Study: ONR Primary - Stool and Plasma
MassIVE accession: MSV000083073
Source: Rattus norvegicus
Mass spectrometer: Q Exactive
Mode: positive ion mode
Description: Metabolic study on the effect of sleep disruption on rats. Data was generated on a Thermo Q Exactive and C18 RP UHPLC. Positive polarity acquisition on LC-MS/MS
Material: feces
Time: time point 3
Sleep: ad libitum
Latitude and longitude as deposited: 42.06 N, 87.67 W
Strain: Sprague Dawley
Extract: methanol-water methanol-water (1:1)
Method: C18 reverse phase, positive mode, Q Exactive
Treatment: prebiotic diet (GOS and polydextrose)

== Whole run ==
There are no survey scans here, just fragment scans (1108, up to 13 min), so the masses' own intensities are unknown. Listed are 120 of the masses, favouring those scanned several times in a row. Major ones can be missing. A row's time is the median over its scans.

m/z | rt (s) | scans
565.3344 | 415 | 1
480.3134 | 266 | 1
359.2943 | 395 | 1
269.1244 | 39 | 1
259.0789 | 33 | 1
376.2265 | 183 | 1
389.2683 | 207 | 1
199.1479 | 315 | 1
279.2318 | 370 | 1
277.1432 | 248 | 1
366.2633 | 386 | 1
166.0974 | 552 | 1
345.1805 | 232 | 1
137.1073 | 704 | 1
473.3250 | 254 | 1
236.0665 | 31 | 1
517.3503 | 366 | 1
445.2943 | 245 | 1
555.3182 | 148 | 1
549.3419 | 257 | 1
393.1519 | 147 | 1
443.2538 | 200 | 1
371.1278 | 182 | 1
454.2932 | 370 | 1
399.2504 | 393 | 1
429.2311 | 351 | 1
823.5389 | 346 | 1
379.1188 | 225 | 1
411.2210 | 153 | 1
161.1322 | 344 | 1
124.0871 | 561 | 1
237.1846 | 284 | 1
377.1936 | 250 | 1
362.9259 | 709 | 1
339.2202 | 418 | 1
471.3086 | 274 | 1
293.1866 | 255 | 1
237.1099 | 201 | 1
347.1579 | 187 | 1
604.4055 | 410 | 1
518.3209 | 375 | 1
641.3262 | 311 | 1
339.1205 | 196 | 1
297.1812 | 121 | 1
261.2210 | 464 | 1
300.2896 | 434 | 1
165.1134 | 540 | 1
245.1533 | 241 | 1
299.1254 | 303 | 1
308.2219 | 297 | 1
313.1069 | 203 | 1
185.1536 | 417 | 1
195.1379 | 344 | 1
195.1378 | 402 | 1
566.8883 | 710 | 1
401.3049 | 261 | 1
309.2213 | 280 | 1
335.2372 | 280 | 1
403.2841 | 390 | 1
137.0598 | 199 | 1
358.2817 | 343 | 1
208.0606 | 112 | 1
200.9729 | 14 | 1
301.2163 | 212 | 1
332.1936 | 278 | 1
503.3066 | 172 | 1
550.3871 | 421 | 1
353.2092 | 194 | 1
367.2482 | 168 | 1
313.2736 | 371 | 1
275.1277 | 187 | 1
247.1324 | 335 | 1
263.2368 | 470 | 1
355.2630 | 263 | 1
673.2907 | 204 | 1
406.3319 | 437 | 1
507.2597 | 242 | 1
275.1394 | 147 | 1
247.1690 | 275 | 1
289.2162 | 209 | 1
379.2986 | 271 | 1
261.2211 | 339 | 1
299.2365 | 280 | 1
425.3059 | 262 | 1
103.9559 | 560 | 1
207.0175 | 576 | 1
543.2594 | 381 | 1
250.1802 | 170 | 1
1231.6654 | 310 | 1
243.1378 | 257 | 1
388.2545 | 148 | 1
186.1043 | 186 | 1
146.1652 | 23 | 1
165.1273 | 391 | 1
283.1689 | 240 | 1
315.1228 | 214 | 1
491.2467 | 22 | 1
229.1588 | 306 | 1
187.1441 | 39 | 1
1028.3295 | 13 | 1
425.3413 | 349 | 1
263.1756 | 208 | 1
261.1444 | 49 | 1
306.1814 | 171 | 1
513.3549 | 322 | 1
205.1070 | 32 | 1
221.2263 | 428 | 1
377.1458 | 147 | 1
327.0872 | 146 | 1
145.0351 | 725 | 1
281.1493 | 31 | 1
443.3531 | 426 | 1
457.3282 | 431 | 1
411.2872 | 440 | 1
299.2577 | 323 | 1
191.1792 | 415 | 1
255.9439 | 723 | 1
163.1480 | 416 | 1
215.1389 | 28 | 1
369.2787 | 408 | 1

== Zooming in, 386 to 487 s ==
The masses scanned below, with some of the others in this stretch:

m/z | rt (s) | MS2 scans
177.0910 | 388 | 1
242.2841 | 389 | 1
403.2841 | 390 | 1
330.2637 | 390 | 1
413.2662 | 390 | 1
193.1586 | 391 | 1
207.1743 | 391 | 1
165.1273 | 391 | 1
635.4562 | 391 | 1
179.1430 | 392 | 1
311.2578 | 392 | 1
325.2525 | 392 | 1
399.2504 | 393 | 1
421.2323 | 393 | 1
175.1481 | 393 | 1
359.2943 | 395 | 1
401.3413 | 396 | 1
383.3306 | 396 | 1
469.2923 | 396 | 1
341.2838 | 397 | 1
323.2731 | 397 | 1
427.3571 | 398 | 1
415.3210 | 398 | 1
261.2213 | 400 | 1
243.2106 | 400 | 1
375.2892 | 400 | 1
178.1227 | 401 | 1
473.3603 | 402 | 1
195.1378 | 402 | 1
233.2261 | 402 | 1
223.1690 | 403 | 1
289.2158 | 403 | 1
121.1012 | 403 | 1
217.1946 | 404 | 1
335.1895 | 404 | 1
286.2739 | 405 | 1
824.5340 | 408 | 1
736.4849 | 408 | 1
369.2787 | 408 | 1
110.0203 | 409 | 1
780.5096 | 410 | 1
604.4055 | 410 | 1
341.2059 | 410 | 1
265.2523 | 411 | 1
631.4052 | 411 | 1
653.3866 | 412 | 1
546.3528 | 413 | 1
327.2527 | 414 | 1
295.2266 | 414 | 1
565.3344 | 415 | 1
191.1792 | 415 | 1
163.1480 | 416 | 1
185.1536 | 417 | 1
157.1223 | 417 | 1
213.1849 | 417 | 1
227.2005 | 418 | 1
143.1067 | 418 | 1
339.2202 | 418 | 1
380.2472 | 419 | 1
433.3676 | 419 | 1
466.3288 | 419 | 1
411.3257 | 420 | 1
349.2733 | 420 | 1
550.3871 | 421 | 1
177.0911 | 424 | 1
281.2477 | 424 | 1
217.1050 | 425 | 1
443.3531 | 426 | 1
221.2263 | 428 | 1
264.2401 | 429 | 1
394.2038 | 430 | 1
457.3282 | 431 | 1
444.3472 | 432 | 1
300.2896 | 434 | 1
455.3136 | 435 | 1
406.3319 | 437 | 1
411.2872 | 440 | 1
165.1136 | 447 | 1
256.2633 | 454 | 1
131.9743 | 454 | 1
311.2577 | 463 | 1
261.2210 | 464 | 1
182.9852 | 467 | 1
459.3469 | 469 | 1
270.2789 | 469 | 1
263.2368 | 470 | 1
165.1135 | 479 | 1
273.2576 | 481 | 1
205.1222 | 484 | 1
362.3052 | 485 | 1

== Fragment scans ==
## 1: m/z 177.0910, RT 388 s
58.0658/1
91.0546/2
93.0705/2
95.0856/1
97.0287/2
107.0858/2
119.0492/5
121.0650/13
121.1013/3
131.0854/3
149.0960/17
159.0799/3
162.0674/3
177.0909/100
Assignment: Ion formula C11H13O2+; adduct and structure open.
Fragment ions:
- m/z 177.0909 precursor
- m/z 162.0674 C10H10O2+•
- m/z 159.0799 C11H11O+ (loss of H2O)
- m/z 149.0960 C10H13O+ (loss of CO)
- m/z 131.0854 C10H11+ (loss of CH2O2)
- m/z 121.1013 C9H13+ (loss of C2O2)
- m/z 121.0650 C8H9O+ (loss of C3H4O)
- m/z 119.0492 C8H7O+ (loss of C3H6O)
- m/z 107.0858 C8H11+ (loss of C3H2O2)
- m/z 97.0287 C5H5O2+ (loss of C6H8)
- m/z 95.0856 C7H11+ (loss of C4H2O2)
- m/z 93.0705 C7H9+ (loss of C4H4O2)
- m/z 91.0546 C7H7+ (loss of C4H6O2)

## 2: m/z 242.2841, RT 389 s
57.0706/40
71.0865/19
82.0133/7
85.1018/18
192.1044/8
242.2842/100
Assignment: Ion formula C16H36N+; adduct and structure open. Class: Organonitrogen compounds.
Fragment ions:
- m/z 242.2842 precursor
- m/z 85.1018 C6H13+
- m/z 71.0865 C5H11+
- m/z 57.0706 C4H9+

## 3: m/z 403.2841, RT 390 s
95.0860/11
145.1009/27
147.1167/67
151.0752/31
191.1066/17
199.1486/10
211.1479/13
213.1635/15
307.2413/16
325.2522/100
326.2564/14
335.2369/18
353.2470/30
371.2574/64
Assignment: Ion formula C25H39O4+; adduct and structure open.
Fragment ions:
- m/z 371.2574 C24H35O3+ (loss of CH4O)
- m/z 353.2470 C24H33O2+
- m/z 335.2369 C24H31O+
- m/z 325.2522 C23H33O+ (loss of C2H6O3)
- m/z 307.2413 C23H31+
- m/z 213.1635 C16H21+
- m/z 211.1479 C16H19+
- m/z 199.1486 C15H19+
- m/z 191.1066 C12H15O2+
- m/z 151.0752 C9H11O2+
- m/z 147.1167 C11H15+
- m/z 145.1009 C11H13+
- m/z 95.0860 C7H11+

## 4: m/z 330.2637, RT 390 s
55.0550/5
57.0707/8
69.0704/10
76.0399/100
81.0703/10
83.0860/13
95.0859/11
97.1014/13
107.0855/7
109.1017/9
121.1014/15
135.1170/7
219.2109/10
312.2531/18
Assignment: [M+H]+ of 3-hydroxyhexadecanoyl glycine (C18H35NO4); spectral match. CCCCCCCCCCCCCC(O)CC(=O)NCC(=O)O Branching and double-bond position are not determined by this spectrum.
Fragment ions:
- m/z 312.2531 C18H34NO3+ (loss of H2O)
- m/z 219.2109 C16H27+
- m/z 135.1170 C10H15+
- m/z 121.1014 C9H13+
- m/z 109.1017 C8H13+
- m/z 107.0855 C8H11+
- m/z 97.1014 C7H13+
- m/z 95.0859 C7H11+
- m/z 83.0860 C6H11+
- m/z 81.0703 C6H9+
- m/z 76.0399 C2H6NO2+
- m/z 69.0704 C5H9+
- m/z 57.0707 C4H9+
- m/z 55.0550 C4H7+

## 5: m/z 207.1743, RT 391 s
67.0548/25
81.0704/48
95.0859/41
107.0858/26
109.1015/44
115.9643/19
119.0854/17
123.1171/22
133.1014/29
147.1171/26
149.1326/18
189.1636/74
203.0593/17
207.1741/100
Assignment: Ion formula C14H23O+; adduct and structure open.
Fragment ions:
- m/z 207.1741 precursor
- m/z 189.1636 C14H21+ (loss of H2O)
- m/z 149.1326 C11H17+ (loss of C3H6O)
- m/z 147.1171 C11H15+ (loss of C3H8O)
- m/z 133.1014 C10H13+ (loss of C4H10O)
- m/z 123.1171 C9H15+ (loss of C5H8O)
- m/z 119.0854 C9H11+ (loss of C5H12O)
- m/z 109.1015 C8H13+ (loss of C6H10O)
- m/z 107.0858 C8H11+
- m/z 95.0859 C7H11+
- m/z 81.0704 C6H9+
- m/z 67.0548 C5H7+

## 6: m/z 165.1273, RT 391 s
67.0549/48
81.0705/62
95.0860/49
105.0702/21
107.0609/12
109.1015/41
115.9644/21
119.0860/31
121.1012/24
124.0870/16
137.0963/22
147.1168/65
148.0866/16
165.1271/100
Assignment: Ion formula C11H17O+; adduct and structure open.
Fragment ions:
- m/z 165.1271 precursor
- m/z 147.1168 C11H15+ (loss of H2O)
- m/z 137.0963 C9H13O+ (loss of C2H4)
- m/z 121.1012 C9H13+ (loss of C2H4O)
- m/z 119.0860 C9H11+ (loss of C2H6O)
- m/z 109.1015 C8H13+ (loss of C3H4O)
- m/z 105.0702 C8H9+ (loss of C3H8O)
- m/z 95.0860 C7H11+ (loss of C4H6O)
- m/z 81.0705 C6H9+ (loss of C5H8O)
- m/z 67.0549 C5H7+ (loss of C6H10O)

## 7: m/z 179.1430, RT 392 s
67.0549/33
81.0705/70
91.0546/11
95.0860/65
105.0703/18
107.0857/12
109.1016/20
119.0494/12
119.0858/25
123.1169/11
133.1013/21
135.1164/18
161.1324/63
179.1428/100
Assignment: Ion formula C12H19O+; adduct and structure open.
Fragment ions:
- m/z 179.1428 precursor
- m/z 161.1324 C12H17+ (loss of H2O)
- m/z 135.1164 C10H15+ (loss of C2H4O)
- m/z 133.1013 C10H13+ (loss of C2H6O)
- m/z 123.1169 C9H15+ (loss of C3H4O)
- m/z 119.0858 C9H11+ (loss of C3H8O)
- m/z 109.1016 C8H13+ (loss of C4H6O)
- m/z 107.0857 C8H11+ (loss of C4H8O)
- m/z 105.0703 C8H9+ (loss of C4H10O)
- m/z 95.0860 C7H11+ (loss of C5H8O)
- m/z 91.0546 C7H7+ (loss of C5H12O)
- m/z 81.0705 C6H9+ (loss of C6H10O)
- m/z 67.0549 C5H7+

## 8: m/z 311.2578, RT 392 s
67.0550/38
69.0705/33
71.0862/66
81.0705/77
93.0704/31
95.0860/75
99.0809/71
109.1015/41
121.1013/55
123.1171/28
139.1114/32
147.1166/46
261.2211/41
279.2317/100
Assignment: Ion formula C19H35O3+; adduct and structure open. Class: Fatty Acyls.
Fragment ions:
- m/z 279.2317 C18H31O2+ (loss of CH4O)
- m/z 261.2211 C18H29O+
- m/z 147.1166 C11H15+
- m/z 139.1114 C9H15O+
- m/z 123.1171 C9H15+
- m/z 121.1013 C9H13+
- m/z 109.1015 C8H13+
- m/z 99.0809 C6H11O+
- m/z 95.0860 C7H11+
- m/z 93.0704 C7H9+
- m/z 81.0705 C6H9+
- m/z 71.0862 C5H11+
- m/z 69.0705 C5H9+
- m/z 67.0550 C5H7+

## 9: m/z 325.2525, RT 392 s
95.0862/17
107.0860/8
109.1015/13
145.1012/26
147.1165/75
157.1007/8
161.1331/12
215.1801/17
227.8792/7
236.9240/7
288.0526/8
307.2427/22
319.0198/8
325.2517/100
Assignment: Ion formula C23H33O+; adduct and structure open.
Fragment ions:
- m/z 325.2517 precursor
- m/z 307.2427 C23H31+ (loss of H2O)
- m/z 215.1801 C16H23+
- m/z 161.1331 C12H17+
- m/z 157.1007 C12H13+
- m/z 147.1165 C11H15+
- m/z 145.1012 C11H13+
- m/z 109.1015 C8H13+
- m/z 107.0860 C8H11+
- m/z 95.0862 C7H11+

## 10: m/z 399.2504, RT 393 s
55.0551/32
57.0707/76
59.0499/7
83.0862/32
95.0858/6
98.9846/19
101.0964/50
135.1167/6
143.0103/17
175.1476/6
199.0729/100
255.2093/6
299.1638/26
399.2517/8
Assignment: Best structure, with high confidence: Tri(butoxyethyl)phosphate, CCCCOCCOP(=O)(OCCOCCCC)OCCOCCCC (C18H39O7P, [M+H]+).
Fragment ions:
- m/z 399.2517 precursor
- m/z 199.0729 C6H16O5P+
- m/z 175.1476 C13H19+
- m/z 143.0103 C2H8O5P+
- m/z 135.1167 C10H15+
- m/z 101.0964 C6H13O+ (*CCOCCCC)
- m/z 98.9846 H4O4P+
- m/z 95.0858 C7H11+
- m/z 83.0862 C6H11+
- m/z 59.0499 C3H7O+
- m/z 57.0707 C4H9+ (*CCCC)
- m/z 55.0551 C4H7+
Candidates for C18H39O7P [M+H]+, with the chance of each:
- Tri(butoxyethyl)phosphate, CCCCOCCOP(=O)(OCCOCCCC)OCCOCCCC 96%
- none of these 4%

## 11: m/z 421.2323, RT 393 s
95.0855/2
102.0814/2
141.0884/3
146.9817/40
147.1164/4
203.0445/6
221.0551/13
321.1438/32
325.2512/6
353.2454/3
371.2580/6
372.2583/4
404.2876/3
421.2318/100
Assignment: Comes out with scan 10, and together they fit one molecule, C18H39O7P, as [M+H]+ there and [M+Na]+ here. The ion is then C18H39NaO7P+.
Fragment ions:
- m/z 421.2318 precursor
- m/z 353.2454 C17H38O5P+ (loss of CHNaO2)
- m/z 325.2512 C16H38O4P+ (loss of C2HNaO3)
- m/z 321.1438 C12H27NaO6P+
- m/z 221.0551 C6H15NaO5P+
- m/z 203.0445 C6H13NaO4P+
- m/z 147.1164 C11H15+
- m/z 146.9817 C2H5NaO4P+
- m/z 141.0884 C6H14NaO2+
- m/z 95.0855 C7H11+
Candidates for C18H39O7P [M+Na]+, with the chance of each:
- Tri(butoxyethyl)phosphate, CCCCOCCOP(=O)(OCCOCCCC)OCCOCCCC 17%
- none of these 83%

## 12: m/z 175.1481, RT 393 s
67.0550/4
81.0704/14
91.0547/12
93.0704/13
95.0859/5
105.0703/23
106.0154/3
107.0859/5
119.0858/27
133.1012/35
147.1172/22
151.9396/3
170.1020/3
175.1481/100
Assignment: Ion formula C13H19+; adduct and structure open.
Fragment ions:
- m/z 175.1481 precursor
- m/z 147.1172 C11H15+ (loss of C2H4)
- m/z 133.1012 C10H13+ (loss of C3H6)
- m/z 119.0858 C9H11+ (loss of C4H8)
- m/z 107.0859 C8H11+ (loss of C5H8)
- m/z 105.0703 C8H9+ (loss of C5H10)
- m/z 95.0859 C7H11+ (loss of C6H8)
- m/z 93.0704 C7H9+ (loss of C6H10)
- m/z 91.0547 C7H7+ (loss of C6H12)
- m/z 81.0704 C6H9+ (loss of C7H10)
- m/z 67.0550 C5H7+

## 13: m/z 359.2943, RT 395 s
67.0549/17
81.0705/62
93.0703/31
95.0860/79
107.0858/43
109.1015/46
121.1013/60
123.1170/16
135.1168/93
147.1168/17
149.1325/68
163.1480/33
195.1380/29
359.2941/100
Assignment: Level 2: Lithocholic acid | C24H40O3 | [M+H-H2O]+ | CC(CCC(=O)O)C1CCC2C3CCC4CC(O)CCC4(C)C3CCC12C.
Fragment ions:
- m/z 359.2941 precursor
- m/z 195.1380 C12H19O2+
- m/z 163.1480 C12H19+
- m/z 149.1325 C11H17+
- m/z 147.1168 C11H15+
- m/z 135.1168 C10H15+
- m/z 123.1170 C9H15+
- m/z 121.1013 C9H13+
- m/z 109.1015 C8H13+
- m/z 107.0858 C8H11+
- m/z 95.0860 C7H11+
- m/z 93.0703 C7H9+
- m/z 81.0705 C6H9+
- m/z 67.0549 C5H7+

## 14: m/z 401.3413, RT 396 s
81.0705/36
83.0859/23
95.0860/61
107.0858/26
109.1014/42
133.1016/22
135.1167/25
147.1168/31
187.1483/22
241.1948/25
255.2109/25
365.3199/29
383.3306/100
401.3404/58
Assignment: Ion formula C27H45O2+; adduct and structure open.
Fragment ions:
- m/z 401.3404 precursor
- m/z 383.3306 C27H43O+ (loss of H2O)
- m/z 365.3199 C27H41+ (loss of 2 H2O)
- m/z 255.2109 C19H27+
- m/z 241.1948 C18H25+
- m/z 187.1483 C14H19+
- m/z 147.1168 C11H15+
- m/z 135.1167 C10H15+
- m/z 133.1016 C10H13+
- m/z 109.1014 C8H13+
- m/z 107.0858 C8H11+
- m/z 95.0860 C7H11+
- m/z 83.0859 C6H11+
- m/z 81.0705 C6H9+
Candidates for C27H44O2 [M+H]+, with the chance of each:
- CC(CO)CCCC(C)C1CCC2C3=CCC4CC(=O)CCC4(C)C3CCC21C 8%
- cholesta-5,7-dien-3beta,24S-diol, CC(C)C(O)CCC(C)C1CCC2C3=CC=C4CC(O)CCC4(C)C3CCC21C 3%
- none of these 89%

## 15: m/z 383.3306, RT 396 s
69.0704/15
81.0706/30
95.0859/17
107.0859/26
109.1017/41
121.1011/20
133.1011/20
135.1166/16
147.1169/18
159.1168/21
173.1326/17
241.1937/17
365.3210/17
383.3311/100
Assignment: Ion formula C27H43O+; adduct and structure open.
Fragment ions:
- m/z 383.3311 precursor
- m/z 365.3210 C27H41+ (loss of H2O)
- m/z 173.1326 C13H17+
- m/z 159.1168 C12H15+
- m/z 147.1169 C11H15+
- m/z 135.1166 C10H15+
- m/z 133.1011 C10H13+
- m/z 121.1011 C9H13+
- m/z 109.1017 C8H13+
- m/z 107.0859 C8H11+
- m/z 95.0859 C7H11+
- m/z 81.0706 C6H9+
- m/z 69.0704 C5H9+

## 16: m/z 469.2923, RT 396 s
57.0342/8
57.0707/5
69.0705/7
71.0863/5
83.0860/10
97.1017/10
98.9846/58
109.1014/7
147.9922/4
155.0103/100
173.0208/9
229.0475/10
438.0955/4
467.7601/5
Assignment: [M+H]+ of LPG O-16:1, C22H45O8P.
Fragment ions:
- m/z 229.0475 C6H14O7P+
- m/z 173.0208 C3H10O6P+
- m/z 155.0103 C3H8O5P+
- m/z 109.1014 C8H13+
- m/z 98.9846 H4O4P+
- m/z 97.1017 C7H13+
- m/z 83.0860 C6H11+
- m/z 71.0863 C5H11+
- m/z 69.0705 C5H9+
- m/z 57.0707 C4H9+
- m/z 57.0342 C3H5O+

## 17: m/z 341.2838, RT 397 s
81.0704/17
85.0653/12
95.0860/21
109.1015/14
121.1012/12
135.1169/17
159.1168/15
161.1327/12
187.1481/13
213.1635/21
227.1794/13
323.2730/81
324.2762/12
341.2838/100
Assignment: Appears at about the same time as scan 13, and together they fit one molecule, C24H40O3, as [M+H-H2O]+ there and [M+H-2H2O]+ here. That would make the ion C24H37O+.
Fragment ions:
- m/z 341.2838 precursor
- m/z 323.2730 C24H35+ (loss of H2O)
- m/z 227.1794 C17H23+
- m/z 213.1635 C16H21+
- m/z 187.1481 C14H19+
- m/z 161.1327 C12H17+
- m/z 159.1168 C12H15+
- m/z 135.1169 C10H15+
- m/z 121.1012 C9H13+
- m/z 109.1015 C8H13+
- m/z 95.0860 C7H11+
- m/z 85.0653 C5H9O+
- m/z 81.0704 C6H9+
Candidates, with the chance of each:
- CC(CCC=O)C1CCC2C3CCC4CC(O)CCC4(C)C3=CCC12C as [M+H-H2O]+ 4%
- CC(=O)CCCC1CCC2C3CC=C4CC(O)CCC4(C)C3CCC12C as [M+H-H2O]+ 3%
- Lithocholic acid, CC(CCC(=O)O)C1CCC2C3CCC4CC(O)CCC4(C)C3CCC12C as [M+H-2H2O]+ 3%
- none of these 90%

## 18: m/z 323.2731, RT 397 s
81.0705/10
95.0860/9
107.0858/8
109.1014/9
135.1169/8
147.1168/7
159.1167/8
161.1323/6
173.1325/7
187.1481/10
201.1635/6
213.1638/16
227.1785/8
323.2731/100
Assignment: Ion formula C24H35+; adduct and structure open.
Fragment ions:
- m/z 323.2731 precursor
- m/z 213.1638 C16H21+
- m/z 201.1635 C15H21+
- m/z 187.1481 C14H19+
- m/z 173.1325 C13H17+
- m/z 161.1323 C12H17+
- m/z 159.1167 C12H15+
- m/z 147.1168 C11H15+
- m/z 135.1169 C10H15+
- m/z 109.1014 C8H13+
- m/z 107.0858 C8H11+
- m/z 95.0860 C7H11+
- m/z 81.0705 C6H9+

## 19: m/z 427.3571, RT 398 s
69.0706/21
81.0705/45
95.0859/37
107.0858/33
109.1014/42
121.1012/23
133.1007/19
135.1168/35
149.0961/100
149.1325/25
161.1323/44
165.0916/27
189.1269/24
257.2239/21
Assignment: Ion formula C29H47O2+; adduct and structure open.
Fragment ions:
- m/z 189.1269 C13H17O+
- m/z 165.0916 C10H13O2+
- m/z 161.1323 C12H17+
- m/z 149.1325 C11H17+
- m/z 149.0961 C10H13O+
- m/z 135.1168 C10H15+
- m/z 133.1007 C10H13+
- m/z 121.1012 C9H13+
- m/z 109.1014 C8H13+
- m/z 107.0858 C8H11+
- m/z 95.0859 C7H11+
- m/z 81.0705 C6H9+
- m/z 69.0706 C5H9+
Candidates for C29H46O2 [M+H]+, with the chance of each:
- Cholesta-3,5-dien-3-ol acetate, CC(=O)OC1=CC2=CCC3C(CCC4(C)C(C(C)CCCC(C)C)CCC34)C2(C)CC1 17%
- none of these 83%

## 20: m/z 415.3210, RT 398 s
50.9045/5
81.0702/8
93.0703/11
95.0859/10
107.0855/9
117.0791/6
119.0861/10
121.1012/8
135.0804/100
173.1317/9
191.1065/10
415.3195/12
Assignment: Ion formula C27H43O3+; adduct and structure open.
Fragment ions:
- m/z 415.3195 precursor
- m/z 191.1065 C12H15O2+
- m/z 135.0804 C9H11O+
- m/z 121.1012 C9H13+
- m/z 119.0861 C9H11+
- m/z 107.0855 C8H11+
- m/z 95.0859 C7H11+
- m/z 93.0703 C7H9+
- m/z 81.0702 C6H9+
Candidates for C27H42O3 [M+H]+, with the chance of each:
- Cc1ccc(O)cc1CCC1(O)C(=O)CCC2(C)C(C(C)CCCC(C)C)CCC12 16%
- Calicoferol i, Cc1ccc(O)cc1CCC1C(=O)CCC2(C)C1CC(O)C2C(C)CCCC(C)C 4%
- none of these 80%

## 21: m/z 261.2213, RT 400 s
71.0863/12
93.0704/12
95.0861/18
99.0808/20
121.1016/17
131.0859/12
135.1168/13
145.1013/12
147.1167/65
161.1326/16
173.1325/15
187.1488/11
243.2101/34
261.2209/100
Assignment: Ion formula C18H29O+; adduct and structure open.
Fragment ions:
- m/z 261.2209 precursor
- m/z 243.2101 C18H27+ (loss of H2O)
- m/z 187.1488 C14H19+ (loss of C4H10O)
- m/z 173.1325 C13H17+ (loss of C5H12O)
- m/z 161.1326 C12H17+
- m/z 147.1167 C11H15+
- m/z 145.1013 C11H13+
- m/z 135.1168 C10H15+
- m/z 131.0859 C10H11+
- m/z 121.1016 C9H13+
- m/z 99.0808 C6H11O+
- m/z 95.0861 C7H11+
- m/z 93.0704 C7H9+
- m/z 71.0863 C5H11+

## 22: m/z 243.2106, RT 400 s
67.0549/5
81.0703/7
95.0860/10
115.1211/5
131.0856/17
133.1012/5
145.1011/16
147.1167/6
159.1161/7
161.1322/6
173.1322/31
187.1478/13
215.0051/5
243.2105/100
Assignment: Ion formula C18H27+; adduct and structure open.
Fragment ions:
- m/z 243.2105 precursor
- m/z 187.1478 C14H19+ (loss of C4H8)
- m/z 173.1322 C13H17+ (loss of C5H10)
- m/z 161.1322 C12H17+ (loss of C6H10)
- m/z 159.1161 C12H15+ (loss of C6H12)
- m/z 147.1167 C11H15+ (loss of C7H12)
- m/z 145.1011 C11H13+ (loss of C7H14)
- m/z 133.1012 C10H13+
- m/z 131.0856 C10H11+
- m/z 95.0860 C7H11+
- m/z 81.0703 C6H9+
- m/z 67.0549 C5H7+

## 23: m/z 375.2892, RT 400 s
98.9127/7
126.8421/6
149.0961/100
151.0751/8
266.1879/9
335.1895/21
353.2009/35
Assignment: Tentative composition C24H39O3+.
Fragment ions:
- m/z 151.0751 C9H11O2+
- m/z 149.0961 C10H13O+

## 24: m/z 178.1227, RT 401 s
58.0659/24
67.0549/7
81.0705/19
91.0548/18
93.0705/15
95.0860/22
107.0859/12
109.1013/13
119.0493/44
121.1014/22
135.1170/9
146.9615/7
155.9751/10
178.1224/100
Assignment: Ion formula C11H16NO+; adduct and structure open.
Fragment ions:
- m/z 178.1224 precursor
- m/z 135.1170 C10H15+ (loss of HNCO)
- m/z 121.1014 C9H13+ (loss of C2H3NO)
- m/z 119.0493 C8H7O+ (loss of C3H9N)
- m/z 109.1013 C8H13+ (loss of C3H3NO)
- m/z 107.0859 C8H11+ (loss of C3H5NO)
- m/z 95.0860 C7H11+ (loss of C4H5NO)
- m/z 93.0705 C7H9+ (loss of C4H7NO)
- m/z 91.0548 C7H7+ (loss of C4H9NO)
- m/z 81.0705 C6H9+ (loss of C5H7NO)
- m/z 67.0549 C5H7+
- m/z 58.0659 C3H8N+
Candidates for C11H16NO [M]+, with the chance of each:
- (2-formylphenyl)methyl-trimethylazanium, C[N+](C)(C)Cc1ccccc1C=O 21%
- trimethyl(phenacyl)azanium, C[N+](C)(C)CC(=O)c1ccccc1 16%
- (4-formylphenyl)methyl-trimethylazanium, C[N+](C)(C)Cc1ccc(C=O)cc1 11%
- (3-formylphenyl)methyl-trimethylazanium, C[N+](C)(C)Cc1cccc(C=O)c1 8%
- none of these 44%

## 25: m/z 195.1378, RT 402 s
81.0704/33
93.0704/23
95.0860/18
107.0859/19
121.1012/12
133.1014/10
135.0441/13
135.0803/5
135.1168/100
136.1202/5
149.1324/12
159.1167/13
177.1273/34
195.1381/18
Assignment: Ion formula C12H19O2+; adduct and structure open.
Fragment ions:
- m/z 195.1381 precursor
- m/z 177.1273 C12H17O+ (loss of H2O)
- m/z 159.1167 C12H15+ (loss of 2 H2O)
- m/z 149.1324 C11H17+ (loss of CH2O2)
- m/z 135.1168 C10H15+ (loss of C2H4O2)
- m/z 135.0803 C9H11O+ (loss of C3H8O)
- m/z 133.1014 C10H13+ (loss of C2H6O2)
- m/z 121.1012 C9H13+ (loss of C3H6O2)
- m/z 107.0859 C8H11+ (loss of C4H8O2)
- m/z 95.0860 C7H11+
- m/z 93.0704 C7H9+
- m/z 81.0704 C6H9+

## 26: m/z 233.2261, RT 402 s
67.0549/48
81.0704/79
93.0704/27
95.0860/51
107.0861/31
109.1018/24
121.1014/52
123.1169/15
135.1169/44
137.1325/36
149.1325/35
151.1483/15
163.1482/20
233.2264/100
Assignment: Ion formula C17H29+; adduct and structure open.
Fragment ions:
- m/z 233.2264 precursor
- m/z 163.1482 C12H19+ (loss of C5H10)
- m/z 151.1483 C11H19+ (loss of C6H10)
- m/z 149.1325 C11H17+ (loss of C6H12)
- m/z 137.1325 C10H17+ (loss of C7H12)
- m/z 135.1169 C10H15+ (loss of C7H14)
- m/z 123.1169 C9H15+
- m/z 121.1014 C9H13+
- m/z 109.1018 C8H13+
- m/z 107.0861 C8H11+
- m/z 95.0860 C7H11+
- m/z 93.0704 C7H9+
- m/z 81.0704 C6H9+
- m/z 67.0549 C5H7+
Candidates for C17H30O [M+H-H2O]+, with the chance of each:
- heptadeca-7,9,12-trien-6-ol, CCCCC=CCC=CC=CC(O)CCCCC 11%
- C=CCCCCCC(O)C=CC=CCCCCC (in silico) 4%
- none of these 85%

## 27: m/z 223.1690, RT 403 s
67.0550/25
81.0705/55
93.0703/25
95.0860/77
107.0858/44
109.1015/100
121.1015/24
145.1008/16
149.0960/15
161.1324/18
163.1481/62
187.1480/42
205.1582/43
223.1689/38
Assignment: Ion formula C14H23O2+; adduct and structure open.
Fragment ions:
- m/z 223.1689 precursor
- m/z 205.1582 C14H21O+ (loss of H2O)
- m/z 187.1480 C14H19+ (loss of 2 H2O)
- m/z 163.1481 C12H19+ (loss of C2H4O2)
- m/z 161.1324 C12H17+ (loss of C2H6O2)
- m/z 149.0960 C10H13O+ (loss of C4H10O)
- m/z 145.1008 C11H13+
- m/z 121.1015 C9H13+
- m/z 109.1015 C8H13+
- m/z 107.0858 C8H11+
- m/z 95.0860 C7H11+
- m/z 93.0703 C7H9+
- m/z 81.0705 C6H9+
- m/z 67.0550 C5H7+

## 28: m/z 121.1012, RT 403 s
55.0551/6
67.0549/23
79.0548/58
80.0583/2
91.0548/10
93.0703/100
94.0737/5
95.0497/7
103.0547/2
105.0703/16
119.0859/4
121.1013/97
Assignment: Ion formula C9H13+; adduct and structure open. Possibly formed in the source.
Fragment ions:
- m/z 121.1013 precursor
- m/z 105.0703 C8H9+ (loss of CH4)
- m/z 93.0703 C7H9+ (loss of C2H4)
- m/z 91.0548 C7H7+ (loss of C2H6)
- m/z 79.0548 C6H7+ (loss of C3H6)
- m/z 67.0549 C5H7+ (loss of C4H6)
- m/z 55.0551 C4H7+ (loss of C5H6)

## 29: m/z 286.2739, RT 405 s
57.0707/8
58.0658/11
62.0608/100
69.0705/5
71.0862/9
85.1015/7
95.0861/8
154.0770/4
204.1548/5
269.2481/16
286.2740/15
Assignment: Neutral formula C17H35NO2 ([M+H]+); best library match Pentadecanoyl Ethanolamide, SMILES CCCCCCCCCCCCCCC(=O)NCCO. Chain, branch and double-bond positions are not determined.
Fragment ions:
- m/z 286.2740 precursor
- m/z 269.2481 C17H33O2+ (loss of NH3)
- m/z 95.0861 C7H11+
- m/z 85.1015 C6H13+
- m/z 71.0862 C5H11+
- m/z 69.0705 C5H9+
- m/z 62.0608 C2H8NO+
- m/z 57.0707 C4H9+

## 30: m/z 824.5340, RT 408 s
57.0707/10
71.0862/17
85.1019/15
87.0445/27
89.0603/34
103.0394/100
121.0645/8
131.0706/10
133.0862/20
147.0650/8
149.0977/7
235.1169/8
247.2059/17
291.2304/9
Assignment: Tentatively CCCCCCCCCc1ccc(OCCOCCOCCOCCOCCOCCOCCOCCOCCOCCOCCOCCOCC(=O)O)cc1 (C41H74O15, [M+NH4]+).
Fragment ions:
- m/z 247.2059 C17H27O+
- m/z 147.0650 C6H11O4+
- m/z 133.0862 C6H13O3+
- m/z 131.0706 C6H11O3+
- m/z 121.0645 C8H9O+
- m/z 103.0394 C4H7O3+
- m/z 89.0603 C4H9O2+
- m/z 87.0445 C4H7O2+
- m/z 85.1019 C6H13+
- m/z 71.0862 C5H11+
- m/z 57.0707 C4H9+
Candidates for C41H74O15 [M+NH4]+, with the chance of each:
- CCCCCCCCCc1ccc(OCCOCCOCCOCCOCCOCCOCCOCCOCCOCCOCCOCCOCC(=O)O)cc1 64%
- CCC(C)CCC(CC)c1ccc(OCCOCCOCCOCCOCCOCCOCCOCCOCCOCCOCCOCCOCC(=O)O)cc1 6%
- CCCCCCCCc1ccc(OCCOCCOCCOCCOCCOCCOCCOCCOCCOCCOCCOCCOCC(=O)OC)cc1 3%
- none of these 27%

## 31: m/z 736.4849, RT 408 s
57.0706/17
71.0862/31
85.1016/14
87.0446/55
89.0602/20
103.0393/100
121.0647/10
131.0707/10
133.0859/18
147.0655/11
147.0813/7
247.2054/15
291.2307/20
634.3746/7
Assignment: Likely formula C37H66O13 ([M+NH4]+, ion C37H70NO13+).
Fragment ions:
- m/z 247.2054 C17H27O+
- m/z 147.0813 C10H11O+
- m/z 147.0655 C6H11O4+
- m/z 133.0859 C6H13O3+
- m/z 131.0707 C6H11O3+
- m/z 121.0647 C8H9O+
- m/z 103.0393 C4H7O3+
- m/z 89.0602 C4H9O2+
- m/z 87.0446 C4H7O2+
- m/z 85.1016 C6H13+
- m/z 71.0862 C5H11+
- m/z 57.0706 C4H9+
Candidates for C37H66O13 [M+NH4]+, with the chance of each:
- CCCCCCCCCc1ccc(OCCOCCOCCOCCOCCOCCOCCOCCOCCOCCOCC(=O)O)cc1 45%
- CCC(C)CCC(CC)c1ccc(OCCOCCOCCOCCOCCOCCOCCOCCOCCOCCOCC(=O)O)cc1 7%
- none of these 48%

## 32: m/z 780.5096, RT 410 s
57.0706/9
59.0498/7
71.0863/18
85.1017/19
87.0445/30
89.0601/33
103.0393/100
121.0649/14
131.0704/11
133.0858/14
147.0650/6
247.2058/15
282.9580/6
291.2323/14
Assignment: Tentatively CCCCCCCCCc1ccc(OCCOCCOCCOCCOCCOCCOCCOCCOCCOCCOCCOCC(=O)O)cc1 or a related isomer (C39H70O14, [M+NH4]+).
Fragment ions:
- m/z 291.2323 C19H31O2+
- m/z 247.2058 C17H27O+
- m/z 147.0650 C6H11O4+
- m/z 133.0858 C6H13O3+
- m/z 131.0704 C6H11O3+
- m/z 121.0649 C8H9O+
- m/z 103.0393 C4H7O3+
- m/z 89.0601 C4H9O2+
- m/z 87.0445 C4H7O2+
- m/z 85.1017 C6H13+
- m/z 71.0863 C5H11+
- m/z 59.0498 C3H7O+
- m/z 57.0706 C4H9+
Candidates for C39H70O14 [M+NH4]+, with the chance of each:
- CCCCCCCCCc1ccc(OCCOCCOCCOCCOCCOCCOCCOCCOCCOCCOCCOCC(=O)O)cc1 43%
- CCC(C)CCC(CC)c1ccc(OCCOCCOCCOCCOCCOCCOCCOCCOCCOCCOCCOCC(=O)O)cc1 6%
- none of these 51%

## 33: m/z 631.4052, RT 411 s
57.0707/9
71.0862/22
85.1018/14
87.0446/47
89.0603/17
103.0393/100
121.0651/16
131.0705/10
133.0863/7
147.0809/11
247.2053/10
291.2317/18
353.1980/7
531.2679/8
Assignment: Likely formula C33H58O11 ([M+H]+, ion C33H59O11+).
Fragment ions:
- m/z 291.2317 C19H31O2+
- m/z 247.2053 C17H27O+
- m/z 147.0809 C10H11O+
- m/z 133.0863 C6H13O3+
- m/z 131.0705 C6H11O3+
- m/z 121.0651 C8H9O+
- m/z 103.0393 C4H7O3+
- m/z 89.0603 C4H9O2+
- m/z 87.0446 C4H7O2+
- m/z 85.1018 C6H13+
- m/z 71.0862 C5H11+
- m/z 57.0707 C4H9+
Candidates for C33H58O11 [M+H]+, with the chance of each:
- CCCCCCCCCc1ccc(OCCOCCOCCOCCOCCOCCOCCOCCOCC(=O)O)cc1 (in silico) 20%
- none of these 80%

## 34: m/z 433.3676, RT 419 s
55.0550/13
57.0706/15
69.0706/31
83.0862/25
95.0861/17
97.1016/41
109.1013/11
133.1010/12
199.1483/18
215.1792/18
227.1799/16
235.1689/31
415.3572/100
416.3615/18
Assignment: Tentative composition C28H49O3+.
Fragment ions:
- m/z 415.3572 C28H47O2+ (loss of H2O)
- m/z 235.1689 C15H23O2+
- m/z 227.1799 C17H23+
- m/z 215.1792 C16H23+
- m/z 199.1483 C15H19+
- m/z 133.1010 C10H13+
- m/z 109.1013 C8H13+
- m/z 97.1016 C7H13+
- m/z 95.0861 C7H11+
- m/z 83.0862 C6H11+
- m/z 69.0706 C5H9+
- m/z 57.0706 C4H9+
- m/z 55.0550 C4H7+

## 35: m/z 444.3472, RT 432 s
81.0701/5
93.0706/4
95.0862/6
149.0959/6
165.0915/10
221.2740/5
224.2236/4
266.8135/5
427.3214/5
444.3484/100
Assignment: Ion formula C28H46NO3+; adduct and structure open.
Fragment ions:
- m/z 444.3484 precursor
- m/z 427.3214 C28H43O3+ (loss of NH3)
- m/z 165.0915 C10H13O2+
- m/z 149.0959 C10H13O+
- m/z 95.0862 C7H11+
- m/z 93.0706 C7H9+
- m/z 81.0701 C6H9+

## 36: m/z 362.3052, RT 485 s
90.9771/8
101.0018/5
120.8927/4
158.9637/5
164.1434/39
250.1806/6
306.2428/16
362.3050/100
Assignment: Ion formula C23H40NO2+; adduct and structure open.
Fragment ions:
- m/z 362.3050 precursor
- m/z 306.2428 C19H32NO2+ (loss of C4H8)
- m/z 250.1806 C15H24NO2+
- m/z 164.1434 C11H18N+

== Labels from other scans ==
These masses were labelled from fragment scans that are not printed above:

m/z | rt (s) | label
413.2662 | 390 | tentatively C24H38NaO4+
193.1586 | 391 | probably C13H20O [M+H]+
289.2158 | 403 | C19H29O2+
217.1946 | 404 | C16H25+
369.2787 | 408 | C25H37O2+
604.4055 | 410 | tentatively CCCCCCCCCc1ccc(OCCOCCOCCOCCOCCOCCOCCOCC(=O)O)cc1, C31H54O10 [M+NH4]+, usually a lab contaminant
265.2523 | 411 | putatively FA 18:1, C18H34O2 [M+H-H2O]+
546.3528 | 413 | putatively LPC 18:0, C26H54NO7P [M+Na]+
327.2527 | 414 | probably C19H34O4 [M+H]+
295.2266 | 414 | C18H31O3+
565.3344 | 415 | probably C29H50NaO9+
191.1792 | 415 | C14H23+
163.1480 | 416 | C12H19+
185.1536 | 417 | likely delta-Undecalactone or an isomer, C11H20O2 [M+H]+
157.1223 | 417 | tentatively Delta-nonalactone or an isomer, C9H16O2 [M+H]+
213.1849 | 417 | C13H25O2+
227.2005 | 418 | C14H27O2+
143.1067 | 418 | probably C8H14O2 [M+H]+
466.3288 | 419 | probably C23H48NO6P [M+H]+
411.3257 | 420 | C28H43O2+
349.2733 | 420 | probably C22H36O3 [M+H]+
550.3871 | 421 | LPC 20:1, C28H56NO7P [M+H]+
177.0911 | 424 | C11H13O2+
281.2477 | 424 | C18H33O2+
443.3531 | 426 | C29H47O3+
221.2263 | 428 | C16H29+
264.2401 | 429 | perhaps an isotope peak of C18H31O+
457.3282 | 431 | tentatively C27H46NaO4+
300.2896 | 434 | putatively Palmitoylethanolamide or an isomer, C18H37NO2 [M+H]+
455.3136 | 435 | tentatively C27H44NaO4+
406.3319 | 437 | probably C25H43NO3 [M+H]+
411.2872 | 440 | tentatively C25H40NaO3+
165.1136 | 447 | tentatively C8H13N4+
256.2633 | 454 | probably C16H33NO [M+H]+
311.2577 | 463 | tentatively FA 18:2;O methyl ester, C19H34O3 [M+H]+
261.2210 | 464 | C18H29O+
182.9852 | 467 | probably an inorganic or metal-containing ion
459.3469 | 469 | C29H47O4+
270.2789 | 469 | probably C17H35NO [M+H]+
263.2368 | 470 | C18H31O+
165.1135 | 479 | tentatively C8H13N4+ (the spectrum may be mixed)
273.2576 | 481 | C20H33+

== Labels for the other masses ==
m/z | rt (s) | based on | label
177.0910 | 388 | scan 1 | C11H13O2+
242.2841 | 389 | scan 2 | C16H36N+
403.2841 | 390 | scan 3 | C25H39O4+
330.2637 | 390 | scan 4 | putatively 3-hydroxyhexadecanoyl glycine or an isomer, C18H35NO4 [M+H]+
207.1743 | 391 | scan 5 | C14H23O+
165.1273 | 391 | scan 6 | C11H17O+
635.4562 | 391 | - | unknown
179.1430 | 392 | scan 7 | C12H19O+
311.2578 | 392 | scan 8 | C19H35O3+
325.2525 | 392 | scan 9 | C23H33O+
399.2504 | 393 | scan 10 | Tri(butoxyethyl)phosphate, C18H39O7P [M+H]+, usually a lab contaminant
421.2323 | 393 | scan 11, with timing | probably [M+Na]+ of the molecule that gives 399.2504 (Tri(butoxyethyl)phosphate), usually a lab contaminant
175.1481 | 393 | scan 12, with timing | probably [M+H-H2O]+ of the molecule that gives 193.1586 (C13H20O)
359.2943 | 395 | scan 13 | putatively Lithocholic acid, C24H40O3 [M+H-H2O]+
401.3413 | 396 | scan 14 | C27H45O2+
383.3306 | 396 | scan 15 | C27H43O+
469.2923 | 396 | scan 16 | LPG O-16:1, C22H45O8P [M+H]+
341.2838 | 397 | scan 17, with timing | probably [M+H-2H2O]+ of the molecule that gives 359.2943 (putatively Lithocholic acid)
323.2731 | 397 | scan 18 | C24H35+
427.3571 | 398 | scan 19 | C29H47O2+
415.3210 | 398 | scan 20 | C27H43O3+
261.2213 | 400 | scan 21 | C18H29O+
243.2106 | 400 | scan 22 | C18H27+
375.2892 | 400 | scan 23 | tentatively C24H39O3+
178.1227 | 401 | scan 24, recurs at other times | C11H16NO+ (perhaps background, or a peak's tail)
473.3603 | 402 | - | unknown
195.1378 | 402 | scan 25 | C12H19O2+
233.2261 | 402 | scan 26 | C17H29+
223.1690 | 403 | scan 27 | C14H23O2+
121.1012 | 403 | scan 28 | C9H13+
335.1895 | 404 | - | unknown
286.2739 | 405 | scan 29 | putatively Pentadecanoyl Ethanolamide or an isomer, C17H35NO2 [M+H]+
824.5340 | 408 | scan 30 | tentatively CCCCCCCCCc1ccc(OCCOCCOCCOCCOCCOCCOCCOCCOCCOCCOCCOCCOCC(=O)O)cc1, C41H74O15 [M+NH4]+, usually a lab contaminant
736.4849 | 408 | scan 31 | probably C37H66O13 [M+NH4]+, in a PEG-type series, so probably a contaminant
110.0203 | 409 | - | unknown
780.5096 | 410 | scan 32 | tentatively CCCCCCCCCc1ccc(OCCOCCOCCOCCOCCOCCOCCOCCOCCOCCOCCOCC(=O)O)cc1 or an isomer, C39H70O14 [M+NH4]+, usually a lab contaminant
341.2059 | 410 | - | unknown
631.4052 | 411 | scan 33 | probably C33H58O11 [M+H]+
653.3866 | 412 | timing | probably [M+Na]+ of the molecule that gives 631.4052 (C33H58O11)
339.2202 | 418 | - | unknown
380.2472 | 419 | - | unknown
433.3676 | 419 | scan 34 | tentatively C28H49O3+
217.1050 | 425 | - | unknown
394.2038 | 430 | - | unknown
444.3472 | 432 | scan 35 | C28H46NO3+
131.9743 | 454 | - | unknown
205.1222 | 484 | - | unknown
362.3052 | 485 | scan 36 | C23H40NO2+

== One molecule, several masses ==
- At 391 s, 2 masses probably come from one molecule, C13H20O: 193.1586 [M+H]+ and 175.1481 [M+H-H2O]+.
- At 393 s, 2 masses probably come from one molecule, Tri(butoxyethyl)phosphate (C18H39O7P), usually a lab contaminant: 399.2504 [M+H]+ and 421.2323 [M+Na]+.
- At 395 s, 2 masses probably come from one molecule, putatively Lithocholic acid (C24H40O3): 359.2943 [M+H-H2O]+ and 341.2838 [M+H-2H2O]+.
- At 411 s, 2 masses probably come from one molecule, C33H58O11: 631.4052 [M+H]+ and 653.3866 [M+Na]+.